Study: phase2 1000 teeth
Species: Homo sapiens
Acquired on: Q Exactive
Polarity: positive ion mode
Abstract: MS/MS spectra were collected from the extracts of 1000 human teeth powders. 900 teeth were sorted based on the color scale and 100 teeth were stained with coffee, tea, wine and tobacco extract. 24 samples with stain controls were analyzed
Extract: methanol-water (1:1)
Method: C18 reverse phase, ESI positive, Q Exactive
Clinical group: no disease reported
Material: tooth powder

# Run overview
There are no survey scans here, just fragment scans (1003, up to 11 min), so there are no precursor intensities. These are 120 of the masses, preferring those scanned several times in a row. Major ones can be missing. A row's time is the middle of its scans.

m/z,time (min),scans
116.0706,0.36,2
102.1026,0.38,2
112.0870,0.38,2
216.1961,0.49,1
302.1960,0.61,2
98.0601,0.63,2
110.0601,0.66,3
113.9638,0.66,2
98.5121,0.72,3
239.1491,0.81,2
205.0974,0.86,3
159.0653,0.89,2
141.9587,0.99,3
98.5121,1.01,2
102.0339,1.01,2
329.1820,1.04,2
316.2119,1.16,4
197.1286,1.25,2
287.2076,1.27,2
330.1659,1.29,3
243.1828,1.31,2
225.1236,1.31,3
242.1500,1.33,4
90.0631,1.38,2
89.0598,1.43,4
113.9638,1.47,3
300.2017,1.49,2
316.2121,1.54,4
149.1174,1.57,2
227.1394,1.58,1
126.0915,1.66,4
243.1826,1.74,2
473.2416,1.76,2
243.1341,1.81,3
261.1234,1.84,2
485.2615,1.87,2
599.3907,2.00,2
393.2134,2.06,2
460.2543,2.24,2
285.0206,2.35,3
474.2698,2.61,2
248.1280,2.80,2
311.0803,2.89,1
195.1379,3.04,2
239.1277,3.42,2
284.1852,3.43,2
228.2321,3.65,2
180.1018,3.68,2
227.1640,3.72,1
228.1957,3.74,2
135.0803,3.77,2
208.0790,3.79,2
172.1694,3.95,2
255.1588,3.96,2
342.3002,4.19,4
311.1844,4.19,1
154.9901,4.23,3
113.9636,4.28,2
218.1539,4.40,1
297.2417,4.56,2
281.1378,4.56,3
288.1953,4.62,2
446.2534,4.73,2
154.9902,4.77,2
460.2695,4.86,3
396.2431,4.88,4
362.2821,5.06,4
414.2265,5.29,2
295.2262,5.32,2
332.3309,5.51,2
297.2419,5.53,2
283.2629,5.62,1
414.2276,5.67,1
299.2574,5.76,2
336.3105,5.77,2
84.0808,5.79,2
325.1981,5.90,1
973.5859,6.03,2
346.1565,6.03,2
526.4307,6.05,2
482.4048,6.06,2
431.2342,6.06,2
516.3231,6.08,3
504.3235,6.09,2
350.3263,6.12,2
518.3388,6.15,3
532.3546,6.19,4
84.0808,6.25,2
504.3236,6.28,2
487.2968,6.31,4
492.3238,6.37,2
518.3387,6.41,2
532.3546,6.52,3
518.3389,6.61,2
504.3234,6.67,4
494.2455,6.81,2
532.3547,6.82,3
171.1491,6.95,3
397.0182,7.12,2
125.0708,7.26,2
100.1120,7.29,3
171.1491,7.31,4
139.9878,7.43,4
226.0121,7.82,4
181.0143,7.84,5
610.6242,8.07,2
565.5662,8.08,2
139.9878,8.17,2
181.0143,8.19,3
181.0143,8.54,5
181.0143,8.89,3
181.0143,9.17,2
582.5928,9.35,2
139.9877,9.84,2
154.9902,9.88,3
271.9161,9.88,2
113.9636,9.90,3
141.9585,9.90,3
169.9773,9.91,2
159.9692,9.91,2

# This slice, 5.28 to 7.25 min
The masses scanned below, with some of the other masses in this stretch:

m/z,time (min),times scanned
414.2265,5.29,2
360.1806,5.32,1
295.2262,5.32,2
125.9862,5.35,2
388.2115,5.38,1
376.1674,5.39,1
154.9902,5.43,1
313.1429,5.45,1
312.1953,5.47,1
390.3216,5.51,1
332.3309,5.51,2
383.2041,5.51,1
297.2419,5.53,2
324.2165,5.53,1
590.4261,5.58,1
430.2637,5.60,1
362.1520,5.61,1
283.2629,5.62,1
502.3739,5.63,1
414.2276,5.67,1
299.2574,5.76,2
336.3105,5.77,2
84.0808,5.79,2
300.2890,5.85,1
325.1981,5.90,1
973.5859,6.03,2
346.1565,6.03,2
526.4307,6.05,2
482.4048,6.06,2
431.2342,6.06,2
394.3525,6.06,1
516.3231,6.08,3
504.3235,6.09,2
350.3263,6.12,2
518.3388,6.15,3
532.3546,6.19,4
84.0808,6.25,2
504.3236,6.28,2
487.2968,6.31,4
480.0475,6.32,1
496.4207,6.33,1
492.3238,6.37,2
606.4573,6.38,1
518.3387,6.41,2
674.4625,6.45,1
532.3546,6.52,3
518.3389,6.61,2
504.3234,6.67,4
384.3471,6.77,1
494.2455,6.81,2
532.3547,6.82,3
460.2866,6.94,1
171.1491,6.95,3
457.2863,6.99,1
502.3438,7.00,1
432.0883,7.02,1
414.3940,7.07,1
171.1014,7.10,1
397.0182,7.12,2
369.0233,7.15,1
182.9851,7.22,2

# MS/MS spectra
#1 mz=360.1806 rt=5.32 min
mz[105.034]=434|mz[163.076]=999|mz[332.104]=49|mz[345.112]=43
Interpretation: Tentative composition C20H26NO5+.
Peak formulas, by exact mass: 105.034 C7H5O+; 163.076 C10H11O2+

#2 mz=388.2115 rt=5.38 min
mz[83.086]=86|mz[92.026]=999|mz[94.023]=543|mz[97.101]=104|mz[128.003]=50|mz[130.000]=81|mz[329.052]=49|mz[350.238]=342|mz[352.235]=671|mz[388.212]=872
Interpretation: Tentative composition C22H30NO5+. This scan alone may not settle the call.

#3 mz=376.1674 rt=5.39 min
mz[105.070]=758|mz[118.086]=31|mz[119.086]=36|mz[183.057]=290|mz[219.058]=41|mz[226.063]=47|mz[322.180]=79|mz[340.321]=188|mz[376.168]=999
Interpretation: C21H27ClNO3+; most likely C21H26ClNO3 as [M+H]+. No structure assigned.
Peak formulas, by exact mass: 105.070 C8H9+; 118.086 C5H12NO2+; 119.086 C9H11+; 183.057 C10H12ClO+; 219.058 C13H12ClO+; 226.063 C11H13ClNO2+; 322.180 C21H24NO2+; 376.168 C21H27ClNO3+ (precursor)

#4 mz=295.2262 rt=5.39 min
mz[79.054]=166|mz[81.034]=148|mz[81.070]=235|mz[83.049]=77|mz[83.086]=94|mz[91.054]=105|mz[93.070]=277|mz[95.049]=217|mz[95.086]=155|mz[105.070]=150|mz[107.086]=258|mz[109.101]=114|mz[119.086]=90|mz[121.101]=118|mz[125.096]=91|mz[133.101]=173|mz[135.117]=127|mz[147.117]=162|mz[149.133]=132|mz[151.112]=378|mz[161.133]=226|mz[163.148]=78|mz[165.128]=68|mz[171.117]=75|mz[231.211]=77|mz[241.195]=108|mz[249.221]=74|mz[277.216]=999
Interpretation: Tentatively the lipid FA 18:3;O (C18H30O3, [M+H]+).
Peak formulas, by exact mass: 79.054 C6H7+; 81.034 C5H5O+; 81.070 C6H9+; 83.049 C5H7O+; 83.086 C6H11+; 91.054 C7H7+; 93.070 C7H9+; 95.049 C6H7O+; 95.086 C7H11+; 105.070 C8H9+; 107.086 C8H11+; 109.101 C8H13+; 119.086 C9H11+; 121.101 C9H13+; 125.096 C8H13O+; 133.101 C10H13+; 135.117 C10H15+; 147.117 C11H15+; 149.133 C11H17+; 151.112 C10H15O+; 161.133 C12H17+; 163.148 C12H19+; 165.128 C11H17O+; 231.211 C17H27+ (loss of CH2O2 + H2O); 241.195 C18H25+ (loss of 3 H2O); 249.221 C17H29O+ (loss of CH2O2); 277.216 C18H29O2+ (loss of H2O)

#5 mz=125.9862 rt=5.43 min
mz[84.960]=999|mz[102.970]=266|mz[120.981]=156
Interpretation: Probably not a sample metabolite as such: calcium adduct ion, CaC3H4NO2+.

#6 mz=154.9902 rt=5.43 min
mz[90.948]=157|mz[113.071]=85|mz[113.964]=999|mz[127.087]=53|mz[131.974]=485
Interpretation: Reads as inorganic or metal-containing ion.

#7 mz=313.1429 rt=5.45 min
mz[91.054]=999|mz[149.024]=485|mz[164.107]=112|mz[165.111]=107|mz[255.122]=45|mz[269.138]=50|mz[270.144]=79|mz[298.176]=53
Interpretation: [M+H]+ of C19H20O4; probably Benzyl butyl phthalate, CCCCOC(=O)c1ccccc1C(=O)OCc1ccccc1 or a near isomer.
Peak formulas, by exact mass: 91.054 C7H7+; 149.024 C8H5O3+

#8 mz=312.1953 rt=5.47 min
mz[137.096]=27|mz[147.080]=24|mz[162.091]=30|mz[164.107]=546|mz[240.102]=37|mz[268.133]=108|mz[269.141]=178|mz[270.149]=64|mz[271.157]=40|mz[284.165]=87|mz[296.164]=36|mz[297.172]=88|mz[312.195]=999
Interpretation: Tentatively CC1=CC(=O)C(C(C)C)=CC1=Nc1cc(C(C)C)c(O)cc1C or a related isomer (C20H25NO2, [M+H]+).
Peak formulas, by exact mass: 137.096 C9H13O+; 147.080 C10H11O+; 162.091 C10H12NO+; 164.107 C10H14NO+; 240.102 C15H14NO2+ (loss of C5H12); 268.133 C17H18NO2+ (loss of C3H8); 269.141 C17H19NO2+•; 270.149 C17H20NO2+ (loss of C3H6); 284.165 C18H22NO2+ (loss of C2H4); 296.164 C19H22NO2+ (loss of CH4); 297.172 C19H23NO2+•; 312.195 C20H26NO2+ (precursor)
Ranked candidates for C20H25NO2 [M+H]+: CC1=CC(=O)C(C(C)C)=CC1=Nc1cc(C(C)C)c(O)cc1C: 41%; other: 59%

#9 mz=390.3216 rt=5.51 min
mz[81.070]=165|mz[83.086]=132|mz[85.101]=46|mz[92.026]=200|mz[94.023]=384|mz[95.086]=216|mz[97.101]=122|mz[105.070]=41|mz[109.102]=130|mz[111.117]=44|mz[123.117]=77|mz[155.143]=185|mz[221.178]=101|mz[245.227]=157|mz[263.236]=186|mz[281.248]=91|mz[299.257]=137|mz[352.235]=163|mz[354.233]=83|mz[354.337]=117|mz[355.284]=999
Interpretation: Tentatively the lipid MG 18:1;O (C21H40O5, [M+NH4]+).
Peak formulas, by exact mass: 81.070 C6H9+; 83.086 C6H11+; 85.101 C6H13+; 92.026 C6H4O+•; 95.086 C7H11+; 97.101 C7H13+; 105.070 C8H9+; 109.102 C8H13+; 111.117 C8H15+; 123.117 C9H15+; 155.143 C10H19O+; 245.227 C18H29+; 281.248 C18H33O2+; 299.257 C18H35O3+ (loss of C3H9NO2); 355.284 C21H39O4+ (loss of H2O + NH3)

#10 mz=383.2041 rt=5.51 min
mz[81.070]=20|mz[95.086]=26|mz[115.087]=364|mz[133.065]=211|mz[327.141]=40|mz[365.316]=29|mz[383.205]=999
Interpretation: Tentative composition C18H32NaO7+. This ion alone may not settle the call.

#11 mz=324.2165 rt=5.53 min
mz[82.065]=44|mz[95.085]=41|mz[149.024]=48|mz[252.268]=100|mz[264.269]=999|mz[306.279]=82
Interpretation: Tentative composition C18H30NO4+. Some main peaks are unassigned, so the spectrum may be mixed.

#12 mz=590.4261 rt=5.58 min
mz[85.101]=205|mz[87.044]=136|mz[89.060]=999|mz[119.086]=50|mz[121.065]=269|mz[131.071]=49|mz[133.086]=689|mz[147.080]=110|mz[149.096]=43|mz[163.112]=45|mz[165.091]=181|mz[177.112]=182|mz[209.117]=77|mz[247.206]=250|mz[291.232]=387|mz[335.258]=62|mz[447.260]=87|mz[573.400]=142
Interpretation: Tentatively CCCCCCCCCc1ccc(OCCOCCOCCOCCOCCOCCOCCOCCO)cc1 or a related isomer (C31H56O9, [M+NH4]+).
Peak formulas, by exact mass: 85.101 C6H13+; 87.044 C4H7O2+; 119.086 C9H11+; 121.065 C8H9O+; 131.071 C6H11O3+; 147.080 C10H11O+; 149.096 C10H13O+; 163.112 C11H15O+; 165.091 C10H13O2+; 209.117 C12H17O3+; 247.206 C17H27O+; 291.232 C19H31O2+; 447.260 C22H39O9+; 573.400 C31H57O9+ (loss of NH3)
Ranked candidates for C31H56O9 [M+NH4]+: CCCCCCCCCc1ccc(OCCOCCOCCOCCOCCOCCOCCOCCO)cc1: 30%; CCCCCCC(C)(C)c1ccc(OCCOCCOCCOCCOCCOCCOCCOCCO)cc1: 20%; other: 50%

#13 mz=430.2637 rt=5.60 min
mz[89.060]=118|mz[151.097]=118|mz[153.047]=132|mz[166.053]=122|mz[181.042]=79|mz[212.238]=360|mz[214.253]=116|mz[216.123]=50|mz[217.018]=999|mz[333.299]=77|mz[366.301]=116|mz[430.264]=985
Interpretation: Tentative composition C18H40NO10+. This spectrum alone may not be enough to confirm it.
Peak formulas, by exact mass: 89.060 C4H9O2+; 151.097 C6H15O4+; 212.238 C14H30N+; 214.253 C14H32N+; 216.123 C10H18NO4+; 430.264 C18H40NO10+ (precursor)

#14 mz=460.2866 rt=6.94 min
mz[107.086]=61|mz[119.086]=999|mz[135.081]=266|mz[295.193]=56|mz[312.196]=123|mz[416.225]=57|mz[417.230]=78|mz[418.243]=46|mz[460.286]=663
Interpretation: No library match. No formula scored well. Low-mass fragments fit 135.081 C9H11O+, 119.086 C9H11+, 107.086 C8H11+.

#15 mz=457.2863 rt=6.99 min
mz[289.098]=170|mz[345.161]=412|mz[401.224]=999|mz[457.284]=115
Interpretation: C28H42O3P+; most likely C28H41O3P as [M+H]+. No structure assigned.
Peak formulas, by exact mass: 289.098 C16H18O3P+; 345.161 C20H26O3P+; 401.224 C24H34O3P+ (loss of C4H8); 457.284 C28H42O3P+ (precursor)
Ranked candidates for C28H41O3P [M+H]+: CC(C)(C)c1cc(C(C)(C)C)c2op(O)oc3c(C(C)(C)C)cc(C(C)(C)C)cc3c2c1: 27%; other: 73%

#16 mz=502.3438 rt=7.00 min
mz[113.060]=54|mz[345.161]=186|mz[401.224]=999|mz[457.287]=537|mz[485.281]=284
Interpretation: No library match. Formula candidates: C30H49NO3P+, score 0.12. Precursor loses C2H7N to 457.287. Low-mass fragments fit 113.060 C6H9O2+.

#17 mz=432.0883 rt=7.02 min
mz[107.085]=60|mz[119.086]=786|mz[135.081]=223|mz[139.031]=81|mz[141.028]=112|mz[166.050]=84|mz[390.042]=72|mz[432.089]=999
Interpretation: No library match. No formula scored well. Low-mass fragments fit 135.081 C9H11O+, 119.086 C9H11+, 107.085 C8H11+.

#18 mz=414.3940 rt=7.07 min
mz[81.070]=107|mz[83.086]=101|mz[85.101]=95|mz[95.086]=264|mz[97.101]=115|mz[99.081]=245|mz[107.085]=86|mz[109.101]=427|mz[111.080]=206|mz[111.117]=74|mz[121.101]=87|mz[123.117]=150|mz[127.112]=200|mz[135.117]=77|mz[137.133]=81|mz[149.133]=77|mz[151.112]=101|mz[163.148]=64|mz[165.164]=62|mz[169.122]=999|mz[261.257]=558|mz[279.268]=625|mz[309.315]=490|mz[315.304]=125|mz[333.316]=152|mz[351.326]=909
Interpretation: C25H52NO3+; most likely C25H48O3 as [M+NH4]+. No structure assigned.
Peak formulas, by exact mass: 81.070 C6H9+; 83.086 C6H11+; 85.101 C6H13+; 95.086 C7H11+; 97.101 C7H13+; 99.081 C6H11O+; 107.085 C8H11+; 109.101 C8H13+; 111.080 C7H11O+; 111.117 C8H15+; 121.101 C9H13+; 123.117 C9H15+; 127.112 C8H15O+; 135.117 C10H15+; 137.133 C10H17+; 149.133 C11H17+; 151.112 C10H15O+; 163.148 C12H19+; 165.164 C12H21+; 169.122 C10H17O2+; 309.315 C21H41O+; 315.304 C23H39+; 333.316 C23H41O+; 351.326 C23H43O2+

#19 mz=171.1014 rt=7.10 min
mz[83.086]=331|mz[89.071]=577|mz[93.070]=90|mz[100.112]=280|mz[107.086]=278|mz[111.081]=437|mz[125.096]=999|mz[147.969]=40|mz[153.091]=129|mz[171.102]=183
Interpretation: C9H15O3+; most likely C9H14O3 as [M+H]+. No structure assigned.
Peak formulas, by exact mass: 83.086 C6H11+ (loss of C3H4O3); 93.070 C7H9+ (loss of C2H6O3); 107.086 C8H11+ (loss of CH2O2 + H2O); 111.081 C7H11O+ (loss of C2H4O2); 125.096 C8H13O+ (loss of CH2O2); 153.091 C9H13O2+ (loss of H2O); 171.102 C9H15O3+ (precursor)

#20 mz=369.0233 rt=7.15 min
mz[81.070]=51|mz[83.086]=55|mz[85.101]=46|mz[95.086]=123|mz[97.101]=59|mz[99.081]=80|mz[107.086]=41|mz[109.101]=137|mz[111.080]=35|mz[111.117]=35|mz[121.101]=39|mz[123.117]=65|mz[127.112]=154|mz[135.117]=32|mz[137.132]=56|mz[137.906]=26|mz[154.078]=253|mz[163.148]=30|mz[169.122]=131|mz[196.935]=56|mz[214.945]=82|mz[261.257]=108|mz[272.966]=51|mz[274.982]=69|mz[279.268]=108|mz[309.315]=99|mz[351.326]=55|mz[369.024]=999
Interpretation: Reads as inorganic or metal-containing ion. This scan alone may not settle the call.

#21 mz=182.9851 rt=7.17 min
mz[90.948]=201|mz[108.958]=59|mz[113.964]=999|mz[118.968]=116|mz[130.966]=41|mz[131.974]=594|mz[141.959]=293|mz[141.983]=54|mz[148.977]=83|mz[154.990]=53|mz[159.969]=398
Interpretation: Reads as inorganic or metal-containing ion.

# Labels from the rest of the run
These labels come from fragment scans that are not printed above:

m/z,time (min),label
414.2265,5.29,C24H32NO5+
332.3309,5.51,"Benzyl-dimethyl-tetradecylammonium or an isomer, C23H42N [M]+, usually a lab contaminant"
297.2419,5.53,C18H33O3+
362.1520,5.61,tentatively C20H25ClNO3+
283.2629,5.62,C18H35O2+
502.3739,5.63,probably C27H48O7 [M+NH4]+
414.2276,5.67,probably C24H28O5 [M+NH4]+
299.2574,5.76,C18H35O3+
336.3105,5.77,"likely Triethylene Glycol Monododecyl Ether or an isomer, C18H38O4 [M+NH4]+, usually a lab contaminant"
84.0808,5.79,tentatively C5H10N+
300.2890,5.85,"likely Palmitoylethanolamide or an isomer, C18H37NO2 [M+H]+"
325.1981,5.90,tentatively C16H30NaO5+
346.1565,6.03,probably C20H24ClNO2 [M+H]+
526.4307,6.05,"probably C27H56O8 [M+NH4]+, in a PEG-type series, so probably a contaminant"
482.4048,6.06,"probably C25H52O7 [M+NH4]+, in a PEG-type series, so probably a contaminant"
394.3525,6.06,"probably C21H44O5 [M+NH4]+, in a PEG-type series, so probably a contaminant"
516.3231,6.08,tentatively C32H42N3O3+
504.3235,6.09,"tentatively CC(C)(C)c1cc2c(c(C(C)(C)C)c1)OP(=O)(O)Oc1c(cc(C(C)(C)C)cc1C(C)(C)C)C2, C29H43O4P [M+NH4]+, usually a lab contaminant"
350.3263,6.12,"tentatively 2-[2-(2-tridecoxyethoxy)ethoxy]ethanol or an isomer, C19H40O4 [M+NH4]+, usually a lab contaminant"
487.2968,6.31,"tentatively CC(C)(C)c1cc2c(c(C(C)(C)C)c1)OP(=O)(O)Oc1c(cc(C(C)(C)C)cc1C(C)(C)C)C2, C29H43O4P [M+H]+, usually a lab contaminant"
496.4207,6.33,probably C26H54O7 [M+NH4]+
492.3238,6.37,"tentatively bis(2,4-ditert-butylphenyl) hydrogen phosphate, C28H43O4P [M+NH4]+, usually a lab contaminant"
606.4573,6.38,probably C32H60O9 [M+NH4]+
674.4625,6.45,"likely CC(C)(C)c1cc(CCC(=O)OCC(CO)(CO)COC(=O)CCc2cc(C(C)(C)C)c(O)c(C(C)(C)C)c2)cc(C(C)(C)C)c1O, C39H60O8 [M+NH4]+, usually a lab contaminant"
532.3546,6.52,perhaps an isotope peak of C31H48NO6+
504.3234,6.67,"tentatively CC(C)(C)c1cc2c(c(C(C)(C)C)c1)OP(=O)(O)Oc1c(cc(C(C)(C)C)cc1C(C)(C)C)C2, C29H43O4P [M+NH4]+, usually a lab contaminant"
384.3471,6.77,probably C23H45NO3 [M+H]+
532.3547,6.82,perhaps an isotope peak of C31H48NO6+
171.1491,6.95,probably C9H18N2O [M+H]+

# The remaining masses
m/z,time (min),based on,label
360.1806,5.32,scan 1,tentatively C20H26NO5+
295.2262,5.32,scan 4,"tentatively FA 18:3;O, C18H30O3 [M+H]+"
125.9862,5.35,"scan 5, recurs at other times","probably a calcium adduct ion (perhaps background, or a peak's tail)"
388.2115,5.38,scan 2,tentatively C22H30NO5+
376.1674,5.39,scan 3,probably C21H26ClNO3 [M+H]+
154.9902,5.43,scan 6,probably an inorganic or metal-containing ion
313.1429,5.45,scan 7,"likely Benzyl butyl phthalate or an isomer, C19H20O4 [M+H]+, usually a lab contaminant"
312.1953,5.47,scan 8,"tentatively CC1=CC(=O)C(C(C)C)=CC1=Nc1cc(C(C)C)c(O)cc1C or an isomer, C20H25NO2 [M+H]+"
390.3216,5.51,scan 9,"tentatively MG 18:1;O, C21H40O5 [M+NH4]+"
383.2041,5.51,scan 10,tentatively C18H32NaO7+
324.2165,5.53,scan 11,tentatively C18H30NO4+ (the spectrum may be mixed)
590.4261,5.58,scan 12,"tentatively CCCCCCCCCc1ccc(OCCOCCOCCOCCOCCOCCOCCOCCO)cc1 or an isomer, C31H56O9 [M+NH4]+, usually a lab contaminant"
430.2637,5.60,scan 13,tentatively C18H40NO10+
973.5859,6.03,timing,"probably [2M+H]+ of the molecule that gives 504.3235 (C29H43O4P), usually a lab contaminant"
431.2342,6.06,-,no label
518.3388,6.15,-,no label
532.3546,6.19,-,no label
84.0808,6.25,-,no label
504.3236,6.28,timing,"probably [M+NH4]+ of the molecule that gives 487.2968 (C29H43O4P), usually a lab contaminant"
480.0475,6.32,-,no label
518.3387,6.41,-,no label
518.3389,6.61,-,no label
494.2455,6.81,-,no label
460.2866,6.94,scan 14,no label
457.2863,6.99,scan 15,probably C28H41O3P [M+H]+
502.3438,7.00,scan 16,no label
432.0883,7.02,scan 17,no label
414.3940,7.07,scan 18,probably C25H48O3 [M+NH4]+
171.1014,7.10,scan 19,probably C9H14O3 [M+H]+
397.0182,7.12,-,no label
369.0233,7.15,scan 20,probably an inorganic or metal-containing ion
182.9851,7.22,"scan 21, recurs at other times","probably an inorganic or metal-containing ion (perhaps background, or a peak's tail)"

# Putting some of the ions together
- At 6.09 min, 2 masses probably come from one molecule, tentatively CC(C)(C)c1cc2c(c(C(C)(C)C)c1)OP(=O)(O)Oc1c(cc(C(C)(C)C)cc1C(C)(C)C)C2 (C29H43O4P), usually a lab contaminant: 504.3235 [M+NH4]+ and 973.5859 [2M+H]+.
- At 6.31 min, 2 masses probably come from one molecule, tentatively CC(C)(C)c1cc2c(c(C(C)(C)C)c1)OP(=O)(O)Oc1c(cc(C(C)(C)C)cc1C(C)(C)C)C2 (C29H43O4P), usually a lab contaminant: 487.2968 [M+H]+ and 504.3236 [M+NH4]+.